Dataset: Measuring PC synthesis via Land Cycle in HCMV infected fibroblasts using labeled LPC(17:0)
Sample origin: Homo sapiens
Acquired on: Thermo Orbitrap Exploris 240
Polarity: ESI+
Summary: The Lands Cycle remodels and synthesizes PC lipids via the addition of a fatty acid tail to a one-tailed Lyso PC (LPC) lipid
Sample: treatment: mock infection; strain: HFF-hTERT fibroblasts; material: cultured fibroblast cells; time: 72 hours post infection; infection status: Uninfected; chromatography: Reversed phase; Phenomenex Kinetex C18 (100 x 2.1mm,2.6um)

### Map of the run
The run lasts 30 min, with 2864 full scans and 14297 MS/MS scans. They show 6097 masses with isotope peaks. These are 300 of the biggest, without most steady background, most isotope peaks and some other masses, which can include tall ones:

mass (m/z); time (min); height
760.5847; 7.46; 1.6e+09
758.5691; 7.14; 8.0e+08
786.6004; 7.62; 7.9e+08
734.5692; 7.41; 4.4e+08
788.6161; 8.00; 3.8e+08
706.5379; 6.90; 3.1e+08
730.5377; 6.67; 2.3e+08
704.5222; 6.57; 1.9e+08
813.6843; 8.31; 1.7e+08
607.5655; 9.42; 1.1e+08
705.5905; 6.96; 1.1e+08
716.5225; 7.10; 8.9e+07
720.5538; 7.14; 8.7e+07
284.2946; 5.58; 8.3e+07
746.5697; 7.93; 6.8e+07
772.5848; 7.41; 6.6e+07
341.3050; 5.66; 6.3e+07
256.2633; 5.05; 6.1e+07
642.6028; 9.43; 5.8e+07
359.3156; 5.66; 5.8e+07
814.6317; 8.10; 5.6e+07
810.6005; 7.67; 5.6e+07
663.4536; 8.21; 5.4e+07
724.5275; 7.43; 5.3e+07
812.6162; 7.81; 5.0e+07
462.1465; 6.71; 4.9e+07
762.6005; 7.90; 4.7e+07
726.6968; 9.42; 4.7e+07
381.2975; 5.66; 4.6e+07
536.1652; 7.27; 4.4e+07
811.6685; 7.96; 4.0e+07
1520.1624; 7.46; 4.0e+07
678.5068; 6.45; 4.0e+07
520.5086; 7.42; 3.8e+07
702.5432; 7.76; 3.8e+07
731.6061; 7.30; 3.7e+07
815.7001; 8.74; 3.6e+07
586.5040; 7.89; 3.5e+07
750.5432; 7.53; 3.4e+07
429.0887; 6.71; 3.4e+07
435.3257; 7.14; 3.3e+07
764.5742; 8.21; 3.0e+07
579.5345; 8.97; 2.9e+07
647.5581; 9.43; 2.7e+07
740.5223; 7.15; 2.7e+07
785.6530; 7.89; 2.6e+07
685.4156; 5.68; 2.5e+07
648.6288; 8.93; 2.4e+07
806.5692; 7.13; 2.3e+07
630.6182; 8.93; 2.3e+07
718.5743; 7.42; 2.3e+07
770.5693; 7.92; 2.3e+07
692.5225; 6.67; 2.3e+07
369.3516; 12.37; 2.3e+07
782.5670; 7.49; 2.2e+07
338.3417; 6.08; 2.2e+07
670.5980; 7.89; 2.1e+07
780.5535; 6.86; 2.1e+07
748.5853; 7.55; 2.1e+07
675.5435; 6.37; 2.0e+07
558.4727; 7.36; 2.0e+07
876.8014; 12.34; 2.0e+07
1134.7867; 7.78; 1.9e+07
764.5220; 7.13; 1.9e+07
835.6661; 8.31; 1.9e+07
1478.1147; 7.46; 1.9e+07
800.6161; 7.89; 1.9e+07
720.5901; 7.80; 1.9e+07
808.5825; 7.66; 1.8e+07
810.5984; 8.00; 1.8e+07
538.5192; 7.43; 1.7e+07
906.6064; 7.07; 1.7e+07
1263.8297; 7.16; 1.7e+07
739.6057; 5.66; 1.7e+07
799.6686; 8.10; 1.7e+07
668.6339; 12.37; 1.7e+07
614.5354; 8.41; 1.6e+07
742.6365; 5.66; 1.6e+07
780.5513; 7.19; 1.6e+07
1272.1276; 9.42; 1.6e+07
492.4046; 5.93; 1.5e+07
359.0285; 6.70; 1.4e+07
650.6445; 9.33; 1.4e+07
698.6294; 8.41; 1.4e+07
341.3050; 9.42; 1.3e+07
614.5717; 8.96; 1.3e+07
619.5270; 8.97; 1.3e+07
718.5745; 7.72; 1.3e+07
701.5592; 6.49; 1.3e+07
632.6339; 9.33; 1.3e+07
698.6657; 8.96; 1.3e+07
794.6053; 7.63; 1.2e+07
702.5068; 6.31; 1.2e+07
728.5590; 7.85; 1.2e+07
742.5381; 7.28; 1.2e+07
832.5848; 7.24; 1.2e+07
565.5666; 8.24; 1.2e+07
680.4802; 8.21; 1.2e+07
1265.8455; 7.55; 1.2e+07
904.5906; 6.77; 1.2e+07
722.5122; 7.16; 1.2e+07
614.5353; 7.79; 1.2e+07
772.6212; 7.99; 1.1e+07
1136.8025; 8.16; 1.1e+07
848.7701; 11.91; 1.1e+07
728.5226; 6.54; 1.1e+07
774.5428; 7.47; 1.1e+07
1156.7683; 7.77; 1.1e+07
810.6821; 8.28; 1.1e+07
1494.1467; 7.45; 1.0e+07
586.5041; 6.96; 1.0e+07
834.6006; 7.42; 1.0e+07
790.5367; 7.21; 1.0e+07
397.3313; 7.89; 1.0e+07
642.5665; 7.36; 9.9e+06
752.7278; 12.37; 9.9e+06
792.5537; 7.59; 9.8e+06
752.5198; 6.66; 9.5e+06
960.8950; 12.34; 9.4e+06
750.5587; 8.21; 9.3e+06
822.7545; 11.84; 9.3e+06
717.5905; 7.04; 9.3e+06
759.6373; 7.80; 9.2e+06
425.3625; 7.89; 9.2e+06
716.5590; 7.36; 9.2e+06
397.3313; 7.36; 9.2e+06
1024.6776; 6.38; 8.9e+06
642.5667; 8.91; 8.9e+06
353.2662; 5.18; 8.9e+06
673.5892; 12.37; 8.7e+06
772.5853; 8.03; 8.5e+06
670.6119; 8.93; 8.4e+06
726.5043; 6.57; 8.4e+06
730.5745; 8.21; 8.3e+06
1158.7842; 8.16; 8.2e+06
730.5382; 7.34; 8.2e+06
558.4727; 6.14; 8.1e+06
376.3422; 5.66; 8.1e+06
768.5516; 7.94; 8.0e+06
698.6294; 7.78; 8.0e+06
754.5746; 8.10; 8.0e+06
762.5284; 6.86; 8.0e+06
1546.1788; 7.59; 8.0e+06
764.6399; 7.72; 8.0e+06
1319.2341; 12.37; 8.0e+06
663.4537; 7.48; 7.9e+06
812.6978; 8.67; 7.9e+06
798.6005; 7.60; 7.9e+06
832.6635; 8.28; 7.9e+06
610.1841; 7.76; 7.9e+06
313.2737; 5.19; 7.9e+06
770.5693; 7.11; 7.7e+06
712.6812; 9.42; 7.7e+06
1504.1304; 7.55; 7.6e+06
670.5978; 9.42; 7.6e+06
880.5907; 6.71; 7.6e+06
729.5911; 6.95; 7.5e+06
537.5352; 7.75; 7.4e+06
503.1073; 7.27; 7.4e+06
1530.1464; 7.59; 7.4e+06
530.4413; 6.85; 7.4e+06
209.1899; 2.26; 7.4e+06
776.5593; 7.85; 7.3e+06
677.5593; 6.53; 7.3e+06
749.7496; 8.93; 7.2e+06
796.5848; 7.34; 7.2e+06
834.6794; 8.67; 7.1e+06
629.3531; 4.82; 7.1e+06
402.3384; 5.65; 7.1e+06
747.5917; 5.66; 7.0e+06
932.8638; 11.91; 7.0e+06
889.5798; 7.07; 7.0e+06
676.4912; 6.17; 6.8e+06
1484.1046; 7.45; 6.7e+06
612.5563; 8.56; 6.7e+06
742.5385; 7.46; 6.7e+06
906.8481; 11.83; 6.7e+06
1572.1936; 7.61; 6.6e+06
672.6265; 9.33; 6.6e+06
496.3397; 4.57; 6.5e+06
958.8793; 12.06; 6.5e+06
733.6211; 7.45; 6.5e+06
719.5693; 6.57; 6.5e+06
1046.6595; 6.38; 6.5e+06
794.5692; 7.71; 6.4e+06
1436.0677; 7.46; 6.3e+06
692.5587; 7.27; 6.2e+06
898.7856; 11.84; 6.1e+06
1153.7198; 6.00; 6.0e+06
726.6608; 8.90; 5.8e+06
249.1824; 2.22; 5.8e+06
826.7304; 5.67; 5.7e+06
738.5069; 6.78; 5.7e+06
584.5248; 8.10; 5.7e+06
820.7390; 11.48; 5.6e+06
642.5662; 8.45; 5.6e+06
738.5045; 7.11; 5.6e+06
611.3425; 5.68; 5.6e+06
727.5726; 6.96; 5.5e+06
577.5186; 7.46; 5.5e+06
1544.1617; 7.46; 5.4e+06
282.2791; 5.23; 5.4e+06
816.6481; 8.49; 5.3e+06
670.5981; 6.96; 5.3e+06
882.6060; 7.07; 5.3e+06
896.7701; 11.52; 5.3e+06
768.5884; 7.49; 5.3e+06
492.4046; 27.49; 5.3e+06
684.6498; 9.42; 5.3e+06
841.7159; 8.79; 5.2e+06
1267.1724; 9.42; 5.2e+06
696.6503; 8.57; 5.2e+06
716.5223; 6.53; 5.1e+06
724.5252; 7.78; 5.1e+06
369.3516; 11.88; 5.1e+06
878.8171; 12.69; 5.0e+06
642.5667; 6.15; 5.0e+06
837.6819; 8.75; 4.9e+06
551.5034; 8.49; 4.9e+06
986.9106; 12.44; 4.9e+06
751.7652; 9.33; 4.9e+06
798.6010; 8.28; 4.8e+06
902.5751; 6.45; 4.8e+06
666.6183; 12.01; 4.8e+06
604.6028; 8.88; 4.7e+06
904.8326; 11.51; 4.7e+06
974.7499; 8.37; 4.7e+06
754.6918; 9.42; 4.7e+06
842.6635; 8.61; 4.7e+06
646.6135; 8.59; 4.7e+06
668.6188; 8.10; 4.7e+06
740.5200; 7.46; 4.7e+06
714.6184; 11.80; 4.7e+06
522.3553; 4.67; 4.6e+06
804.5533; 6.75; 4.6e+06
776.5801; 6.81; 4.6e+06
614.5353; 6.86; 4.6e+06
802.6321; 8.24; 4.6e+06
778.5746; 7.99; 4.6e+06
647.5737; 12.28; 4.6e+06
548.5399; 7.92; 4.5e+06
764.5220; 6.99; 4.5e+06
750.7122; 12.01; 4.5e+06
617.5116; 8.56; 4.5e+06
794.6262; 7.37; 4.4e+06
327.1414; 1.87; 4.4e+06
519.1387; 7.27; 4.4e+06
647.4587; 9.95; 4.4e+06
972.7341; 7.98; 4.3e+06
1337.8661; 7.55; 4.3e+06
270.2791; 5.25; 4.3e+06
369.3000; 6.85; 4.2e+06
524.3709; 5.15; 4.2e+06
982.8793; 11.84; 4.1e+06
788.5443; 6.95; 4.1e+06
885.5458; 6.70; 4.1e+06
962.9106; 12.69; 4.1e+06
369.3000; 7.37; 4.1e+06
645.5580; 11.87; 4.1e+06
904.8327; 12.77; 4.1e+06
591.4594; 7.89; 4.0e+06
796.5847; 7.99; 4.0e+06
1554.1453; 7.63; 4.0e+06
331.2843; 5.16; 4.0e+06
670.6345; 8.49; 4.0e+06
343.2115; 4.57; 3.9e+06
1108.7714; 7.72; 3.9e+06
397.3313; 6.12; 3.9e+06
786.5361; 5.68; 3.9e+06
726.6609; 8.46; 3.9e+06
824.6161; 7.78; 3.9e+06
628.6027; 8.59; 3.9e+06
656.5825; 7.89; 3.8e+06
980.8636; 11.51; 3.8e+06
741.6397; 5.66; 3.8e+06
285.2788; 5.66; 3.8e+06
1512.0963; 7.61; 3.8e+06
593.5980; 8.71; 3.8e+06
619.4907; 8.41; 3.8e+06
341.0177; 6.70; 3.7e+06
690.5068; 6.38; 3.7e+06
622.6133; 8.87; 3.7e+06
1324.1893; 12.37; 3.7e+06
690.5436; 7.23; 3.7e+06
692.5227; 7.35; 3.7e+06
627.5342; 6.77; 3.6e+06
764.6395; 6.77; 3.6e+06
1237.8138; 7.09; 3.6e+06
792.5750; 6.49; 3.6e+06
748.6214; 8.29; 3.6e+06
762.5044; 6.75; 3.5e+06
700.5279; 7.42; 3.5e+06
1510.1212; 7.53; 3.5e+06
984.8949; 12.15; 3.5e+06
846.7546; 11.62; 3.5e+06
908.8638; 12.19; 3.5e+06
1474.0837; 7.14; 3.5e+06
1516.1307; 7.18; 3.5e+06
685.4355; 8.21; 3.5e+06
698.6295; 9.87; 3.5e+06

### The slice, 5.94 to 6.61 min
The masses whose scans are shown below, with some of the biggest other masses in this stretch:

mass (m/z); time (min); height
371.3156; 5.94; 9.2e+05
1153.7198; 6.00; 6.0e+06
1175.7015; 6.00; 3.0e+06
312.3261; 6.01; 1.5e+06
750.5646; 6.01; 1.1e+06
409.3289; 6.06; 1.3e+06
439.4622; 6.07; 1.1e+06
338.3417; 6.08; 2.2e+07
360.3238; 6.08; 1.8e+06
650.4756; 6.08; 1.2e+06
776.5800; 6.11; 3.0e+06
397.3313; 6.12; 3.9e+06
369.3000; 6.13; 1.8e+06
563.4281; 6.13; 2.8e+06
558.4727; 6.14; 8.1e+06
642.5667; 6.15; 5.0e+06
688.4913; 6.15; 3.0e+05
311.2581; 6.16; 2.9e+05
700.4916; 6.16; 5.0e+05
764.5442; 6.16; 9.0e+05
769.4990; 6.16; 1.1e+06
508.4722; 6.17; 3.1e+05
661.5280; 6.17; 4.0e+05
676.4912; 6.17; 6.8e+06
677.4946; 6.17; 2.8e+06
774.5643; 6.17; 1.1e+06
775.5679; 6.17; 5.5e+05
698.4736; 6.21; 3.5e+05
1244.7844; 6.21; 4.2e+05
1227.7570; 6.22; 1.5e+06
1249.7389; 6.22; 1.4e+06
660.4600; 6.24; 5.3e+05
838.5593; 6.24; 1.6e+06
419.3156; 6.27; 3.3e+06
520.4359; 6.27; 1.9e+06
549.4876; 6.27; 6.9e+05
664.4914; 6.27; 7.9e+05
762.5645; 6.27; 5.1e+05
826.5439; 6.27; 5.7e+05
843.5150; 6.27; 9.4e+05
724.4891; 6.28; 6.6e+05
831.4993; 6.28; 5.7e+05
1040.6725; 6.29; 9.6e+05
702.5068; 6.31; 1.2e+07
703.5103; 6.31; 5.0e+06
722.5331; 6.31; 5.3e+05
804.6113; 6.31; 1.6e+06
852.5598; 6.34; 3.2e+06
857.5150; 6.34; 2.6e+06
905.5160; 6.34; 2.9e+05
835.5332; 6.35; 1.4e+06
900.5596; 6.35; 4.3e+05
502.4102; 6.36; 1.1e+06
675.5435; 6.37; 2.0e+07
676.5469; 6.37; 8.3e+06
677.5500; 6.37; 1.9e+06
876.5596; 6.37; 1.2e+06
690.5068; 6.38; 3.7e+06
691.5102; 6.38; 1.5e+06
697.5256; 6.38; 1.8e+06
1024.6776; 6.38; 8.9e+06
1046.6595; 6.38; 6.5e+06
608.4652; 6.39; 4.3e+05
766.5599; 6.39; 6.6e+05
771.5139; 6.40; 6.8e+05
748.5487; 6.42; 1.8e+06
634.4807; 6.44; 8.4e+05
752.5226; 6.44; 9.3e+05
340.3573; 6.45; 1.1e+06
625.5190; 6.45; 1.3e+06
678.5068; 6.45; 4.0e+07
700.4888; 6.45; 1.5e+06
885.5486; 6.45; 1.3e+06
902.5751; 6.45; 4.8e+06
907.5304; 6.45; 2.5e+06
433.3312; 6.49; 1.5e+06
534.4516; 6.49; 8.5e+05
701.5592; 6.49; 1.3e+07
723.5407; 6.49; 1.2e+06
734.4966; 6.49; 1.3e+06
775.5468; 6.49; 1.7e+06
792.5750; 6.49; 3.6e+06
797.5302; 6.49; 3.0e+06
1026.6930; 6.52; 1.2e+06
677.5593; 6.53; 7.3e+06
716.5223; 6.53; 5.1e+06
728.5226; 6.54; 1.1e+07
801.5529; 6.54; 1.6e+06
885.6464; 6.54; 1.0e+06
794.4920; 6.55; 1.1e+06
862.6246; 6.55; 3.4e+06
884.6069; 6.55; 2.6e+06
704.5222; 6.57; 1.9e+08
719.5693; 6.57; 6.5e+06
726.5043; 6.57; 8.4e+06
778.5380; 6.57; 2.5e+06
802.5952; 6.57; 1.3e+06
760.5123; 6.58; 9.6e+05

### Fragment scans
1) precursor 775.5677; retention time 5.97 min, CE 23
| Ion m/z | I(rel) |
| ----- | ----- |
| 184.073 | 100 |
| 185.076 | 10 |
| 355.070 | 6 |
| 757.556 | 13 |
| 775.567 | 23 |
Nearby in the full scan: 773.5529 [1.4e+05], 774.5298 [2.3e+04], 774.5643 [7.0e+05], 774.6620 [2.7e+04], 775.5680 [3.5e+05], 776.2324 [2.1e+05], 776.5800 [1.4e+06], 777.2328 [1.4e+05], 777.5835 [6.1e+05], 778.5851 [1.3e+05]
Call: Tentatively the lipid PC 34:2;O (C42H80NO9P, [M+H]+). The selected precursor is its M+1 isotope peak.

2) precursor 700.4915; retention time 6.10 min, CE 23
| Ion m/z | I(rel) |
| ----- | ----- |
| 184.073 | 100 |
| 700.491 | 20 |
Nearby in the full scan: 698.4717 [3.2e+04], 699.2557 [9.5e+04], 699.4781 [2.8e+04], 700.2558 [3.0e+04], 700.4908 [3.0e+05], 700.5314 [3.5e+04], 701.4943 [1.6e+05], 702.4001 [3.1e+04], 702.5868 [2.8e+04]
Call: Level 3: PC 30:3 | C38H70NO8P | [M+H]+. Only the total of carbons and double bonds is known.
Assigned peaks: 700.491: C38H71NO8P+ precursor; 184.073: C5H15NO4P+

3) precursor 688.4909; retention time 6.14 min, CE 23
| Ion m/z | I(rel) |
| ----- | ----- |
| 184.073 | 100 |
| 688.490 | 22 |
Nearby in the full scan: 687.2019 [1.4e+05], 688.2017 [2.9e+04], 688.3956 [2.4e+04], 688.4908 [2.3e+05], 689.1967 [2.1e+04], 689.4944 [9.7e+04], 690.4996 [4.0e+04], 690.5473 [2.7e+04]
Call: Ion formula C37H71NO8P+; adduct and structure open. Class: Glycerophospholipids.
Assigned peaks: 688.490: C37H71NO8P+ precursor; 184.073: C5H15NO4P+

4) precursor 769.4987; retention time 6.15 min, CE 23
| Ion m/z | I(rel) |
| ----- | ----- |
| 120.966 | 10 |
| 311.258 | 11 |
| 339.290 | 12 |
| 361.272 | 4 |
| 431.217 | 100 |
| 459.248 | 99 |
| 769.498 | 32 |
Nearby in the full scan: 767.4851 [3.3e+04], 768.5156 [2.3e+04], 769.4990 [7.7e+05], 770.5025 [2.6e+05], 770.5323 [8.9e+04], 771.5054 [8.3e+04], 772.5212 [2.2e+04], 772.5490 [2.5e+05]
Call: C40H75NaO10P+; most likely C40H75O10P as [M+Na]+. No structure assigned. Class: Glycerophospholipids.
Assigned peaks: 769.498: C40H75NaO10P+ precursor; 459.248: C21H41NaO7P+; 431.217: C19H37NaO7P+; 361.272: C21H38NaO3+; 339.290: C21H39O3+; 311.258: C19H35O3+

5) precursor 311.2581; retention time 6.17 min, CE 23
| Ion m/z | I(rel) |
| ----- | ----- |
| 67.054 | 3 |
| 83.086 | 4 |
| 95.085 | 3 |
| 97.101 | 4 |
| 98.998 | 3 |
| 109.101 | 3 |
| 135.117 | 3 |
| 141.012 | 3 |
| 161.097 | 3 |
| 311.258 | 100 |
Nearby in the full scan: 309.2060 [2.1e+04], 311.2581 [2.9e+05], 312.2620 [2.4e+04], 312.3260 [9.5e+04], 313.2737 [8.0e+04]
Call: Appears at about the same time as scan 4, whose fragments include this mass, so it may be a piece broken off in the ion source. Going by this scan only: Ion formula C19H35O3+; adduct and structure open.
Assigned peaks: 311.258: C19H35O3+ precursor; 161.097: C11H13O+; 135.117: C10H15+; 109.101: C8H13+; 97.101: C7H13+; 95.085: C7H11+; 83.086: C6H11+; 67.054: C5H7+

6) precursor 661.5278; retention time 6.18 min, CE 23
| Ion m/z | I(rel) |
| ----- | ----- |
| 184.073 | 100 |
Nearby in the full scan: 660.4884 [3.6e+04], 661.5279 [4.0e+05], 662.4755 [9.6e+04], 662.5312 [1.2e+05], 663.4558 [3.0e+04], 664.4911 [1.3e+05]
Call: C36H74N2O6P+; most likely C36H73N2O6P as [M+H]+. No structure assigned. Class: Sphingolipids.
Assigned peaks: 184.073: C5H15NO4P+

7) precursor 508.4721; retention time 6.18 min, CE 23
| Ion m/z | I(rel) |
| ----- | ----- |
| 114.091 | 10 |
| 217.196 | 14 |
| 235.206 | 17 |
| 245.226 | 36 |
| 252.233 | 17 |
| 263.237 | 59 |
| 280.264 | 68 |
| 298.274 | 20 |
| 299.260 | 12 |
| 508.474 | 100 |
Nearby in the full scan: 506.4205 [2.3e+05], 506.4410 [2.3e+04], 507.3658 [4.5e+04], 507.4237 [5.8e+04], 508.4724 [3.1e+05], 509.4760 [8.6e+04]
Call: Tentative composition C32H62NO3+.
Assigned peaks: 508.474: C32H62NO3+ precursor; 298.274: C18H36NO2+; 280.264: C18H34NO+; 263.237: C18H31O+; 252.233: C16H30NO+; 245.226: C18H29+; 235.206: C16H27O+; 217.196: C16H25+; 114.091: C6H12NO+

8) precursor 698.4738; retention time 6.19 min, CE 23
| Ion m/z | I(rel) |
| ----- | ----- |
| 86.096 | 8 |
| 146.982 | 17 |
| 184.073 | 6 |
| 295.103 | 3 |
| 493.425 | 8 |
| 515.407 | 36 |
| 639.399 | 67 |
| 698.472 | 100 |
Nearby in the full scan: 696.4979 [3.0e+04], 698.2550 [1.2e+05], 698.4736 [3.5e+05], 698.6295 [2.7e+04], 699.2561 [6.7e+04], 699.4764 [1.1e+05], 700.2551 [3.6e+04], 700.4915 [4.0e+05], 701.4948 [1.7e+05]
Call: Likely the lipid PC 28:1 (C36H70NO8P, [M+Na]+).
Assigned peaks: 698.472: C36H70NNaO8P+ precursor; 639.399: C33H61NaO8P+; 515.407: C31H56NaO4+; 493.425: C31H57O4+; 146.982: C2H5NaO4P+; 86.096: C5H12N+

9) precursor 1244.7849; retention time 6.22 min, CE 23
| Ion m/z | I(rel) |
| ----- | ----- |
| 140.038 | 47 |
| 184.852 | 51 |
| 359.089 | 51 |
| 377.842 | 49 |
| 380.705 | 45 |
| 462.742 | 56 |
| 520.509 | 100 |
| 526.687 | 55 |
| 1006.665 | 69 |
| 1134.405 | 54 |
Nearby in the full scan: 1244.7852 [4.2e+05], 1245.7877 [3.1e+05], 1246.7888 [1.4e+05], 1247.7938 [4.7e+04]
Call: Ion formula C60H114N3O23+; adduct and structure open. This ion alone may not settle the call. Much of the strong signal is not assigned to this ion.

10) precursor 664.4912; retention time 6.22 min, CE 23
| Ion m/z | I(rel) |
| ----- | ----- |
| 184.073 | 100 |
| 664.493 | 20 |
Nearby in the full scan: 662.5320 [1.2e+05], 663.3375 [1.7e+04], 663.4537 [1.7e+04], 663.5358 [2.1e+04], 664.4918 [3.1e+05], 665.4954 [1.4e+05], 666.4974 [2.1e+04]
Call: C35H71NO8P+; most likely C35H70NO8P as [M+H]+. No structure assigned. Class: Glycerophospholipids.
Assigned peaks: 664.493: C35H71NO8P+ precursor; 184.073: C5H15NO4P+

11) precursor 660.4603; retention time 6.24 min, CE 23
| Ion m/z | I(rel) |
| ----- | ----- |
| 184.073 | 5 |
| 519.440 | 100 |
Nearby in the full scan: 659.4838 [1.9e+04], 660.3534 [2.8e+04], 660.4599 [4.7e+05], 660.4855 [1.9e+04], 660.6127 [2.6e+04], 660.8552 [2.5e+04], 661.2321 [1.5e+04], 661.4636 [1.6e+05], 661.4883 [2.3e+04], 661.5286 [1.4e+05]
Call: Ion formula C35H67NO8P+; adduct and structure open. Class: Glycerophospholipids.
Assigned peaks: 519.440: C33H59O4+; 184.073: C5H15NO4P+

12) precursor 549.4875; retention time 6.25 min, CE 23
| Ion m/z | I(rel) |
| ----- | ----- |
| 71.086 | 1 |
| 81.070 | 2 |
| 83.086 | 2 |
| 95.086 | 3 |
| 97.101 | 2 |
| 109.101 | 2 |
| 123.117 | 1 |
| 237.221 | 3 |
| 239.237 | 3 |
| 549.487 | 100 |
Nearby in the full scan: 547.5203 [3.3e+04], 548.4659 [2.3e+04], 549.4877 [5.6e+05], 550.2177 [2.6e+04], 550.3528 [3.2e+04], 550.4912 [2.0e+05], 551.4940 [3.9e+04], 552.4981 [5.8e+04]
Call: Ion formula C35H65O4+; adduct and structure open. Class: Glycerolipids.
Assigned peaks: 549.487: C35H65O4+ precursor; 239.237: C16H31O+; 237.221: C16H29O+; 123.117: C9H15+; 109.101: C8H13+; 97.101: C7H13+; 95.086: C7H11+; 83.086: C6H11+; 81.070: C6H9+; 71.086: C5H11+

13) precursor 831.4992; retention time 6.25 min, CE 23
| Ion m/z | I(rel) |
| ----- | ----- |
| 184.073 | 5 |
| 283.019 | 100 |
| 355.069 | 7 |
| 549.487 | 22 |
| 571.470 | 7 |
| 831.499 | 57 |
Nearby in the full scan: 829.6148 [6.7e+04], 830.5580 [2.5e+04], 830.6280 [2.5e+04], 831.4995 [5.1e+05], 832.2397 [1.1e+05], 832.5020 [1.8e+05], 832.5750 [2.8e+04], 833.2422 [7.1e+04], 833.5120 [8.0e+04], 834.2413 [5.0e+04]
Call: C41H77NaO13P+; most likely C41H77O13P as [M+Na]+. No structure assigned. Class: Glycerophospholipids.
Assigned peaks: 831.499: C41H77NaO13P+ precursor; 571.470: C35H64NaO4+; 549.487: C35H65O4+; 283.019: C6H13NaO9P+

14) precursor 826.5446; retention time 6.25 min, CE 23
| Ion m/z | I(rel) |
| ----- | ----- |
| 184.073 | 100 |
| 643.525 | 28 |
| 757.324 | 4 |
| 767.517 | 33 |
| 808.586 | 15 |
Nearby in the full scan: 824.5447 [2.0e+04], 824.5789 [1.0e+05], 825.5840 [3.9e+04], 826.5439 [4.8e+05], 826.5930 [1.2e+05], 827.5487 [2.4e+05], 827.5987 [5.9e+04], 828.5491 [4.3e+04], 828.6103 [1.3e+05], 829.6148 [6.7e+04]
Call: Comes out with scan 13, and together they fit one molecule, C41H77O13P, as [M+Na]+ there and [M+NH4]+ here. The ion is then C41H81NO13P+.
Assigned peaks: 184.073: C5H15NO4P+

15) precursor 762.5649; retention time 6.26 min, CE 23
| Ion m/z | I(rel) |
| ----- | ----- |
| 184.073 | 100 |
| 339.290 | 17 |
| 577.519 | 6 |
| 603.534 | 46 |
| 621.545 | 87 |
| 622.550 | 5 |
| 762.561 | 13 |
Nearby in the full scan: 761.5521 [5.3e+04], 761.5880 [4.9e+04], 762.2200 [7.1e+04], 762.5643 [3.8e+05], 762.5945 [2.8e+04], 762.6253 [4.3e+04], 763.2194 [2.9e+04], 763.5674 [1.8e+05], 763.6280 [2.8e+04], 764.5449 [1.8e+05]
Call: Ion formula C41H81NO9P+; adduct and structure open. Class: Glycerophospholipids.
Assigned peaks: 762.561: C41H81NO9P+ precursor; 621.545: C39H73O5+; 603.534: C39H71O4+; 577.519: C37H69O4+; 339.290: C21H39O3+; 184.073: C5H15NO4P+

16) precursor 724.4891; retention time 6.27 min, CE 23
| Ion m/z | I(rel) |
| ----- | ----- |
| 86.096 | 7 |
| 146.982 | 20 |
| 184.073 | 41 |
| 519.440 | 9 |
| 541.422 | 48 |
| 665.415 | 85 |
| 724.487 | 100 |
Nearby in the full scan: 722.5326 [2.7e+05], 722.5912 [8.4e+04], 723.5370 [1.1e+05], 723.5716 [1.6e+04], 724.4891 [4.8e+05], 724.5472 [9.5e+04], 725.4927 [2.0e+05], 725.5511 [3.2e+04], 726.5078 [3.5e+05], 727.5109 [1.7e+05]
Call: Ion formula C38H72NNaO8P+; adduct and structure open. Class: Glycerophospholipids.
Assigned peaks: 724.487: C38H72NNaO8P+ precursor; 665.415: C35H63NaO8P+; 519.440: C33H59O4+; 146.982: C2H5NaO4P+; 86.096: C5H12N+

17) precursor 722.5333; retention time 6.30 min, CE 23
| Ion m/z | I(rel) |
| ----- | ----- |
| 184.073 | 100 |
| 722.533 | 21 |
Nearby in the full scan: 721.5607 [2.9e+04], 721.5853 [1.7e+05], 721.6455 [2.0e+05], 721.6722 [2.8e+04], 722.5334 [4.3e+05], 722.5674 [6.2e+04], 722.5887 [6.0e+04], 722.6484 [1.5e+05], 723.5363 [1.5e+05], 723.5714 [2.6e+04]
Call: Likely the lipid PS O-32:0 (C38H76NO9P, [M+H]+).
Assigned peaks: 722.533: C38H77NO9P+ precursor; 184.073: C5H15NO4P+

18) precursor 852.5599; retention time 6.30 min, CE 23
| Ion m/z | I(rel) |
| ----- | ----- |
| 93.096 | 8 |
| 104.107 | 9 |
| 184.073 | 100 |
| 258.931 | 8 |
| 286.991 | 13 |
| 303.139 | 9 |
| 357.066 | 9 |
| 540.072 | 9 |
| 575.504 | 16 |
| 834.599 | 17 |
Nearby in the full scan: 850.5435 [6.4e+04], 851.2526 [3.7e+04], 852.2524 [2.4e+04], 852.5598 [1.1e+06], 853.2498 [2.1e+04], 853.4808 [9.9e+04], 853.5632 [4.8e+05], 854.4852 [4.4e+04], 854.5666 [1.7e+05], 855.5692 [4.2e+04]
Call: Ion formula C43H83NO13P+; adduct and structure open. Class: Glycerophospholipids. This ion alone may not settle the call.
Assigned peaks: 575.504: C37H67O4+; 286.991: C9H5NO10+•; 184.073: C5H15NO4P+

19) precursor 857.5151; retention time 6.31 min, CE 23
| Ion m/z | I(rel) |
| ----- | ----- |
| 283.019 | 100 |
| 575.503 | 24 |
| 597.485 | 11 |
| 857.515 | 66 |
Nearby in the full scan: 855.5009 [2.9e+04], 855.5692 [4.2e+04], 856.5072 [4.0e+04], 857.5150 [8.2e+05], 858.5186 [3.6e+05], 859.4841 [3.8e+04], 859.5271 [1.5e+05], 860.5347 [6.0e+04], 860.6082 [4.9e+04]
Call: Elutes with scan 18, and together they fit one molecule, C43H79O13P, as [M+NH4]+ there and [M+Na]+ here. That would make the ion C43H79NaO13P+.
Assigned peaks: 857.515: C43H79NaO13P+ precursor; 575.503: C37H67O4+; 283.019: C6H13NaO9P+

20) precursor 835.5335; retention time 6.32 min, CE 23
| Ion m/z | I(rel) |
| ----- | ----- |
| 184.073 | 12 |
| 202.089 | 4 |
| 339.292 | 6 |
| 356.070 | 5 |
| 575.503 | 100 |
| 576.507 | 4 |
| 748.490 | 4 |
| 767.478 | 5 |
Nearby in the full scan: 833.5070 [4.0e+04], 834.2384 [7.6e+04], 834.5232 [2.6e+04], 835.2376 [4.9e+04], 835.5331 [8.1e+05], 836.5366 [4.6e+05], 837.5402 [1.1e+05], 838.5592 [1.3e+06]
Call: Appears at about the same time as scan 19, and the two masses fit one molecule, C43H79O13P, as [M+Na]+ there and [M+H]+ here. That would make the ion C43H80O13P+.
Assigned peaks: 575.503: C37H67O4+

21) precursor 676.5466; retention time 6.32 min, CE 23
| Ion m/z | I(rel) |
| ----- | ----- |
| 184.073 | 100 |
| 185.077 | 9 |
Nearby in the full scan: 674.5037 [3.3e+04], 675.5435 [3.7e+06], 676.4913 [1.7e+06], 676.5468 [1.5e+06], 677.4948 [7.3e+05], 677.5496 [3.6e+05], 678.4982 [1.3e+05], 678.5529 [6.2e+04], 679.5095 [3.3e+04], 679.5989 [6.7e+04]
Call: Tentatively the lipid SM 32:1;O2 (C37H75N2O6P, [M+H]+). The selected precursor is its M+1 isotope peak. The spectrum may be mixed.

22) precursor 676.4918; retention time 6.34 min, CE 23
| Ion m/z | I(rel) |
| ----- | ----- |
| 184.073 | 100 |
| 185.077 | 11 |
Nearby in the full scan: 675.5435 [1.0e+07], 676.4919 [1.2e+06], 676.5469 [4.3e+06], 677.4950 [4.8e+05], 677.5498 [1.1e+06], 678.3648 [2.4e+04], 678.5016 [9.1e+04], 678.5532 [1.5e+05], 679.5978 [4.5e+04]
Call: [M+H]+ of PC 28:1, C36H70NO8P.
Assigned peaks: 184.073: C5H15NO4P+

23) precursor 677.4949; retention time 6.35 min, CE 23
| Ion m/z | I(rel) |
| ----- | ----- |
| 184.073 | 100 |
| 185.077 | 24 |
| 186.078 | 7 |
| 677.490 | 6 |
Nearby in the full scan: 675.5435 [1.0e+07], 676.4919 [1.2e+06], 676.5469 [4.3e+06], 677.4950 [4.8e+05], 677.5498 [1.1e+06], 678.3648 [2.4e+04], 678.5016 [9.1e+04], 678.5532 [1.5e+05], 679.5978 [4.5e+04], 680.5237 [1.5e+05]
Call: Likely the lipid PC 28:1 (C36H70NO8P, [M+H]+). The selected precursor is its M+1 isotope peak. The spectrum may be mixed.

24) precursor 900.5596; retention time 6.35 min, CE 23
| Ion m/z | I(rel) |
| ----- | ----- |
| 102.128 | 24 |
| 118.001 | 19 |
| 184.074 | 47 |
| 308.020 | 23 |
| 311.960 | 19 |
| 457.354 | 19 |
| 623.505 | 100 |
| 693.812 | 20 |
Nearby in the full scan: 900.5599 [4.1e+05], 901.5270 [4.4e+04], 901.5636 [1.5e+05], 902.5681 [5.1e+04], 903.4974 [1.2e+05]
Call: Tentative composition C47H83NO13P+.
Assigned peaks: 623.505: C41H67O4+; 457.354: C29H47NO3+•; 184.074: C5H15NO4P+

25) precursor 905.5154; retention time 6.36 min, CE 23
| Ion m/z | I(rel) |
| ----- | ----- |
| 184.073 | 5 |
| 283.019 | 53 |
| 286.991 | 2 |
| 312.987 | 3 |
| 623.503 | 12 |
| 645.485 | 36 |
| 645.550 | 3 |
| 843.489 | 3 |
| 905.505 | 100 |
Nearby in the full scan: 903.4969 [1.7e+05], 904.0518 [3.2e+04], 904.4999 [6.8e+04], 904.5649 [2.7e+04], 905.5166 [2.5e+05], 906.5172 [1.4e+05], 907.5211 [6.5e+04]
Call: [M+Na]+ of PI 38:6, C47H79O13P.
Assigned peaks: 905.505: C47H79NaO13P+ precursor; 623.503: C41H67O4+; 283.019: C6H13NaO9P+

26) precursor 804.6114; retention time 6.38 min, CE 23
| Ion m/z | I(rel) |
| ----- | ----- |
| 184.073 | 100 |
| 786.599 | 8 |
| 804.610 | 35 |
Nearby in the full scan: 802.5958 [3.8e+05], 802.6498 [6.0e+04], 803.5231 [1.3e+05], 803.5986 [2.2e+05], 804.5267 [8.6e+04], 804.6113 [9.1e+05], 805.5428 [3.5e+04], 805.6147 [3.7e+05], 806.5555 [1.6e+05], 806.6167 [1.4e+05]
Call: C44H87NO9P+; most likely C44H86NO9P as [M+H]+. No structure assigned. Class: Glycerophospholipids.
Assigned peaks: 804.610: C44H87NO9P+ precursor; 786.599: C44H85NO8P+; 184.073: C5H15NO4P+

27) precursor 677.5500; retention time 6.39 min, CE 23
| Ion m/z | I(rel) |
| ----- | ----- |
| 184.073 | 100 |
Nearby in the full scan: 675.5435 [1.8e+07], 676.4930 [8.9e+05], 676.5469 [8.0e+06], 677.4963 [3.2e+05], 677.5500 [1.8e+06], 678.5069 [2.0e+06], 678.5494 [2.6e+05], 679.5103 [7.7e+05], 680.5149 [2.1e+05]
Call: Tentatively the lipid SM 32:1;O2 (C37H75N2O6P, [M+H]+). The selected precursor is its M+2 isotope peak.

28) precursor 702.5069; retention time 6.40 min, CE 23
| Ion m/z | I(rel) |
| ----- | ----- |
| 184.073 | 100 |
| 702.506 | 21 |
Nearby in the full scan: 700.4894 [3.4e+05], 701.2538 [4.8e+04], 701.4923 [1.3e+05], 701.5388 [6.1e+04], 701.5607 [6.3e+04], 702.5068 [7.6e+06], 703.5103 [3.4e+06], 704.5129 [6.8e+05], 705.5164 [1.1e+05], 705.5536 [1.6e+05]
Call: [M+H]+ of PC 30:2, C38H72NO8P. This scan alone may not settle the call.
Assigned peaks: 702.506: C38H73NO8P+ precursor; 184.073: C5H15NO4P+

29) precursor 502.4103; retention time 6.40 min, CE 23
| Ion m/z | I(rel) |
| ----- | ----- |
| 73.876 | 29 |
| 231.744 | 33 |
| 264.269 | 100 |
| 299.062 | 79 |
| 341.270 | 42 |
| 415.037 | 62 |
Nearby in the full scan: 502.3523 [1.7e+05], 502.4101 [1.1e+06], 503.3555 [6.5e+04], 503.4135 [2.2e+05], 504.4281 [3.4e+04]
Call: Likely siloxane background ion.

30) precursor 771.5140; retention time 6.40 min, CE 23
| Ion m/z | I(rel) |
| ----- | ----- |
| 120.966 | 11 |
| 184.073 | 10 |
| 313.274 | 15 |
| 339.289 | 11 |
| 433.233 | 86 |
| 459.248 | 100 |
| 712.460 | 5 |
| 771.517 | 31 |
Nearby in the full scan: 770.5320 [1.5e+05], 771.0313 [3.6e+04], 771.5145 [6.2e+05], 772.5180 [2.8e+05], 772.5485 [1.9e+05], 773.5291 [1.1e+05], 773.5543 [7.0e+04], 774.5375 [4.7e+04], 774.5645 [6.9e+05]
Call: Tentative composition C40H77NaO10P+.
Assigned peaks: 771.517: C40H77NaO10P+ precursor; 459.248: C21H41NaO7P+; 433.233: C19H39NaO7P+; 339.289: C21H39O3+; 313.274: C19H37O3+

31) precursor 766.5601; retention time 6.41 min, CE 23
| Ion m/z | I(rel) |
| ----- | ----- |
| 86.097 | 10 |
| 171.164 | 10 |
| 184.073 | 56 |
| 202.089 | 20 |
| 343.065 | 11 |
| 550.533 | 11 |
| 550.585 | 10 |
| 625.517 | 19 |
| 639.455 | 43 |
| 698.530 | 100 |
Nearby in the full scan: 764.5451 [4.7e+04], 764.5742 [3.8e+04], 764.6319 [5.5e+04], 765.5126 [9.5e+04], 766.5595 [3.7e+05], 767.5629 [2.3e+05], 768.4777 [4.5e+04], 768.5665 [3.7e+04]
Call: Tentative composition C40H81NO10P+. This scan alone may not settle the call.

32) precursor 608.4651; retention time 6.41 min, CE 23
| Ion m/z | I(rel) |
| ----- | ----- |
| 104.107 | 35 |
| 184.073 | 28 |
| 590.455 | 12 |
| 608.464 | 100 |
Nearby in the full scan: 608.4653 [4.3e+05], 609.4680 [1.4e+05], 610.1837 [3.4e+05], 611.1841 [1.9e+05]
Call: Fragments are those of a lysophosphatidylcholine. Mass fits LPC 24:0, C32H66NO7P, as [M+H]+.
Assigned peaks: 608.464: C32H67NO7P+ precursor; 590.455: C32H65NO6P+; 184.073: C5H15NO4P+; 104.107: C5H14NO+

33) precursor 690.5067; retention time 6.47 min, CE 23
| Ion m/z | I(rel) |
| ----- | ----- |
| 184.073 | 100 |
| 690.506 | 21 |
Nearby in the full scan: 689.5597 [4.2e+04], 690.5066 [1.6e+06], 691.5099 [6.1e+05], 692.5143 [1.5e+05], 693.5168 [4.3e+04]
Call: C37H73NO8P+; most likely C37H72NO8P as [M+H]+. No structure assigned. Class: Glycerophospholipids. This scan alone may not settle the call.
Assigned peaks: 690.506: C37H73NO8P+ precursor; 184.073: C5H15NO4P+

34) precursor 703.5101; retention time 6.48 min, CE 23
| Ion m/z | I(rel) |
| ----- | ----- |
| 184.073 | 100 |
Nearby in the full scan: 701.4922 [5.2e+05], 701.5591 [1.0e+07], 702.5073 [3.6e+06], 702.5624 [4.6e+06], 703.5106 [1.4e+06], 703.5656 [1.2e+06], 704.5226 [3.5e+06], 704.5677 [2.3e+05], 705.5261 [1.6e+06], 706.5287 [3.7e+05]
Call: [M+H]+ of PC 30:2, C38H72NO8P. The selected precursor is its M+1 isotope peak.

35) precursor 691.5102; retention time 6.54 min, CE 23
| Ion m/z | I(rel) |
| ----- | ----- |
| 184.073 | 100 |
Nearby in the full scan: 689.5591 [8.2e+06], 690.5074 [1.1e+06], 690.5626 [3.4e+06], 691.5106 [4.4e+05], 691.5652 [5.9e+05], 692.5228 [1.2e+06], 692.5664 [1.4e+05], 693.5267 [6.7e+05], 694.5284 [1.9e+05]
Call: Likely the lipid PC 29:1 (C37H72NO8P, [M+H]+). The selected precursor is its M+1 isotope peak. The spectrum may be mixed.

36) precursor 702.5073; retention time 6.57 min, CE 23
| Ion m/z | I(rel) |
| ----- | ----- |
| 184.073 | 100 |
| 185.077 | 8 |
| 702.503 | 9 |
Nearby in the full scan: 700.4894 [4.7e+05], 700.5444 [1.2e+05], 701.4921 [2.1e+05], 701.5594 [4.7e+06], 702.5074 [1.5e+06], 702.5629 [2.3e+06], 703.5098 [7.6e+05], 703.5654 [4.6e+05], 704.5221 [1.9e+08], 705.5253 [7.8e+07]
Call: [M+H]+ of PC 30:2, C38H72NO8P.
Assigned peaks: 702.503: C38H73NO8P+ precursor; 184.073: C5H15NO4P+

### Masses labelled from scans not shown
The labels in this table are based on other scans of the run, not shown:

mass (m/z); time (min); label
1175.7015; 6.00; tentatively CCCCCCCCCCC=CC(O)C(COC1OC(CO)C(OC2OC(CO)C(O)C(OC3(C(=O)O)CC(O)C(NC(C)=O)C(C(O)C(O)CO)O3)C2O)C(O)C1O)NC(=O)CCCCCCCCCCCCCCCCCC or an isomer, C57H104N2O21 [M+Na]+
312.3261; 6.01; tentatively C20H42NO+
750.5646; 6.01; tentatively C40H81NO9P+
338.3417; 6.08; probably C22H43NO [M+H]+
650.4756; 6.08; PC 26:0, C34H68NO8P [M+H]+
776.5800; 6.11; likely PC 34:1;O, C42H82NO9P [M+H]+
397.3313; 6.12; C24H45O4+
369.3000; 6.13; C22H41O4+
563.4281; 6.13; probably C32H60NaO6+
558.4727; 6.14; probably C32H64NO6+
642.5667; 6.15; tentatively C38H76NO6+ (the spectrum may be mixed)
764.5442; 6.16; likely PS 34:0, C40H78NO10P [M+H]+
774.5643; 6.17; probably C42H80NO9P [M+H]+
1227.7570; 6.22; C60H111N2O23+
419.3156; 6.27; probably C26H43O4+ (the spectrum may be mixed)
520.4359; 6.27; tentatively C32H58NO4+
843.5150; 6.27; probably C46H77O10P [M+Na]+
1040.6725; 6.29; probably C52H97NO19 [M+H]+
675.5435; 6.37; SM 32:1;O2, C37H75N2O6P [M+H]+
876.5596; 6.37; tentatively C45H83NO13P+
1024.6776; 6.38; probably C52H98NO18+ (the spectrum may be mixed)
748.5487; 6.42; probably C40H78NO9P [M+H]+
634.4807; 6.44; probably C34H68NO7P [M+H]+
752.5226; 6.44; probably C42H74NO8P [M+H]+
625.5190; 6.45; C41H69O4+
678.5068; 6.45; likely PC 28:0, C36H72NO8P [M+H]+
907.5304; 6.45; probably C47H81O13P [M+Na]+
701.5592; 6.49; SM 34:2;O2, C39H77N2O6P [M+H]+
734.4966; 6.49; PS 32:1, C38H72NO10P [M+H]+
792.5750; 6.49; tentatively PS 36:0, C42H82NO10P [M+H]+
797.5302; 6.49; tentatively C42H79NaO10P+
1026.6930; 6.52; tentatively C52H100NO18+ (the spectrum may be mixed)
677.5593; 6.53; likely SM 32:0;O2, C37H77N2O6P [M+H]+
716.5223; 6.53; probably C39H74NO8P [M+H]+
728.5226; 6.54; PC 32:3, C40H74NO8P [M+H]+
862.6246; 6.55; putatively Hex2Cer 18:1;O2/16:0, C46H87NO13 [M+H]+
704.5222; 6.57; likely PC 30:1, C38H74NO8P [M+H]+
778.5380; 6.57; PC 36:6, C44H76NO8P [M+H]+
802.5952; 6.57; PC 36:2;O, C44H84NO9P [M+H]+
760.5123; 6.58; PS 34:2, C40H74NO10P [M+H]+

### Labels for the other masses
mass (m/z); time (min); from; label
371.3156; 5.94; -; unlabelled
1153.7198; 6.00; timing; probably [M+H]+ of the molecule that gives 1175.7015 (C57H104N2O21)
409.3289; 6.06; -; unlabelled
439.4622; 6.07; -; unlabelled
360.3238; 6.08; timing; probably [M+Na]+ of the molecule that gives 338.3417 (C22H43NO)
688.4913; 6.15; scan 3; C37H71NO8P+
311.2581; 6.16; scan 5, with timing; C19H35O3+, probably an in-source fragment of the molecule that gives 769.4990 (C40H75O10P)
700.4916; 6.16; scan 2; PC 30:3, C38H70NO8P [M+H]+
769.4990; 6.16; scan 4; probably C40H75O10P [M+Na]+
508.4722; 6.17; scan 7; tentatively C32H62NO3+
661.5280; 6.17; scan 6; probably C36H73N2O6P [M+H]+
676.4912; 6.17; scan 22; PC 28:1, C36H70NO8P [M+H]+
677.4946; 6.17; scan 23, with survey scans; probably an isotope peak of 676.4912
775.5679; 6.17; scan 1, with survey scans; probably an isotope peak of 774.5643
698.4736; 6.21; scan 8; likely PC 28:1, C36H70NO8P [M+Na]+
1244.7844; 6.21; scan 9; probably C60H114N3O23+ (the spectrum may be mixed)
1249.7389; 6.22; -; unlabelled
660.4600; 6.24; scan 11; C35H67NO8P+
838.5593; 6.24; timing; probably [M+NH4]+ of the molecule that gives 843.5150 (C46H77O10P)
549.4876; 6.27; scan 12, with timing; C35H65O4+, probably an in-source fragment of the molecule that gives 831.4993 (C41H77O13P)
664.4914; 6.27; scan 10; probably C35H70NO8P [M+H]+
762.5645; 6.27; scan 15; C41H81NO9P+
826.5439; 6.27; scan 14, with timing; probably [M+NH4]+ of the molecule that gives 831.4993 (C41H77O13P)
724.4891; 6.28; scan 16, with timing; probably [M+Na]+ of the molecule that gives 702.5068 (likely PC 30:2)
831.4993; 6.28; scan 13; probably C41H77O13P [M+Na]+
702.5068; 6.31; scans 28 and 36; likely PC 30:2, C38H72NO8P [M+H]+
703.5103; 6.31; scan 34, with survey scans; probably an isotope peak of 702.5068
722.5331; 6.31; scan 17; likely PS O-32:0, C38H76NO9P [M+H]+
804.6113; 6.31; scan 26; probably C44H86NO9P [M+H]+
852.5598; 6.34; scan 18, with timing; probably [M+NH4]+ of the molecule that gives 857.5150 (C43H79O13P)
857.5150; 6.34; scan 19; probably C43H79O13P [M+Na]+
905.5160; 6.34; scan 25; PI 38:6, C47H79O13P [M+Na]+
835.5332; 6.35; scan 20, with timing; probably [M+H]+ of the molecule that gives 857.5150 (C43H79O13P)
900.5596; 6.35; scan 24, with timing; probably [M+NH4]+ of the molecule that gives 905.5160 (PI 38:6)
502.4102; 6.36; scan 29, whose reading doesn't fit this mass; unlabelled
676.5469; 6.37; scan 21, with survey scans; probably an isotope peak of 675.5435
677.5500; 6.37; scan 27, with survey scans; probably an isotope peak of 675.5435
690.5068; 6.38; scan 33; probably C37H72NO8P [M+H]+
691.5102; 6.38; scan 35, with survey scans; probably an isotope peak of 690.5068
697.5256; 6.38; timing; probably [M+Na]+ of the molecule that gives 675.5435 (SM 32:1;O2)
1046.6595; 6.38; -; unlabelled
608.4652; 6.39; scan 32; LPC 24:0, C32H66NO7P [M+H]+
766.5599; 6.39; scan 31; tentatively C40H81NO10P+
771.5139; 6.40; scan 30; tentatively C40H77NaO10P+
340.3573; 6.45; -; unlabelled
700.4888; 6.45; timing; probably [M+Na]+ of the molecule that gives 678.5068 (likely PC 28:0)
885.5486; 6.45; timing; probably [M+H]+ of the molecule that gives 907.5304 (C47H81O13P)
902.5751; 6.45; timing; probably [M+NH4]+ of the molecule that gives 907.5304 (C47H81O13P)
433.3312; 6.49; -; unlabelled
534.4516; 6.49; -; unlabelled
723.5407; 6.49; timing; probably [M+Na]+ of the molecule that gives 701.5592 (SM 34:2;O2)
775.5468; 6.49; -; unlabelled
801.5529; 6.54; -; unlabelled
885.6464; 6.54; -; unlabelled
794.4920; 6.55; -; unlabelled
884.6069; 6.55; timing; probably [M+Na]+ of the molecule that gives 862.6246 (putatively Hex2Cer 18:1;O2/16:0)
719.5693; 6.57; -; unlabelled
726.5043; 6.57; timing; probably [M+Na]+ of the molecule that gives 704.5222 (likely PC 30:1)

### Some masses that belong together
- At 6.00 min, 2 masses probably come from one molecule, tentatively CCCCCCCCCCC=CC(O)C(COC1OC(CO)C(OC2OC(CO)C(O)C(OC3(C(=O)O)CC(O)C(NC(C)=O)C(C(O)C(O)CO)O3)C2O)C(O)C1O)NC(=O)CCCCCCCCCCCCCCCCCC or an isomer (C57H104N2O21): 1175.7015 [M+Na]+ and 1153.7198 [M+H]+.
- At 6.08 min, 2 masses probably come from one molecule, C22H43NO: 338.3417 [M+H]+ and 360.3238 [M+Na]+.
- At 6.16 min, 2 masses probably come from one molecule, C40H75O10P: 769.4990 [M+Na]+ and 311.2581 fragment.
- At 6.27 min, 2 masses probably come from one molecule, C46H77O10P: 843.5150 [M+Na]+ and 838.5593 [M+NH4]+.
- At 6.28 min, 3 masses probably come from one molecule, C41H77O13P: 831.4993 [M+Na]+, 826.5439 [M+NH4]+ and 549.4876 fragment.
- At 6.31 min, 2 masses probably come from one molecule, likely PC 30:2 (C38H72NO8P): 702.5068 [M+H]+ and 724.4891 [M+Na]+.
- At 6.34 min, 2 masses probably come from one molecule, PI 38:6 (C47H79O13P): 905.5160 [M+Na]+ and 900.5596 [M+NH4]+.
- At 6.34 min, 3 masses probably come from one molecule, C43H79O13P: 857.5150 [M+Na]+, 835.5332 [M+H]+ and 852.5598 [M+NH4]+.
- At 6.37 min, 2 masses probably come from one molecule, SM 32:1;O2 (C37H75N2O6P): 675.5435 [M+H]+ and 697.5256 [M+Na]+.
- At 6.45 min, 2 masses probably come from one molecule, likely PC 28:0 (C36H72NO8P): 678.5068 [M+H]+ and 700.4888 [M+Na]+.
- At 6.45 min, 3 masses probably come from one molecule, C47H81O13P: 907.5304 [M+Na]+, 885.5486 [M+H]+ and 902.5751 [M+NH4]+.
- At 6.49 min, 2 masses probably come from one molecule, SM 34:2;O2 (C39H77N2O6P): 701.5592 [M+H]+ and 723.5407 [M+Na]+.
- At 6.55 min, 2 masses probably come from one molecule, putatively Hex2Cer 18:1;O2/16:0 (C46H87NO13): 862.6246 [M+H]+ and 884.6069 [M+Na]+.
- At 6.57 min, 2 masses probably come from one molecule, likely PC 30:1 (C38H74NO8P): 704.5222 [M+H]+ and 726.5043 [M+Na]+.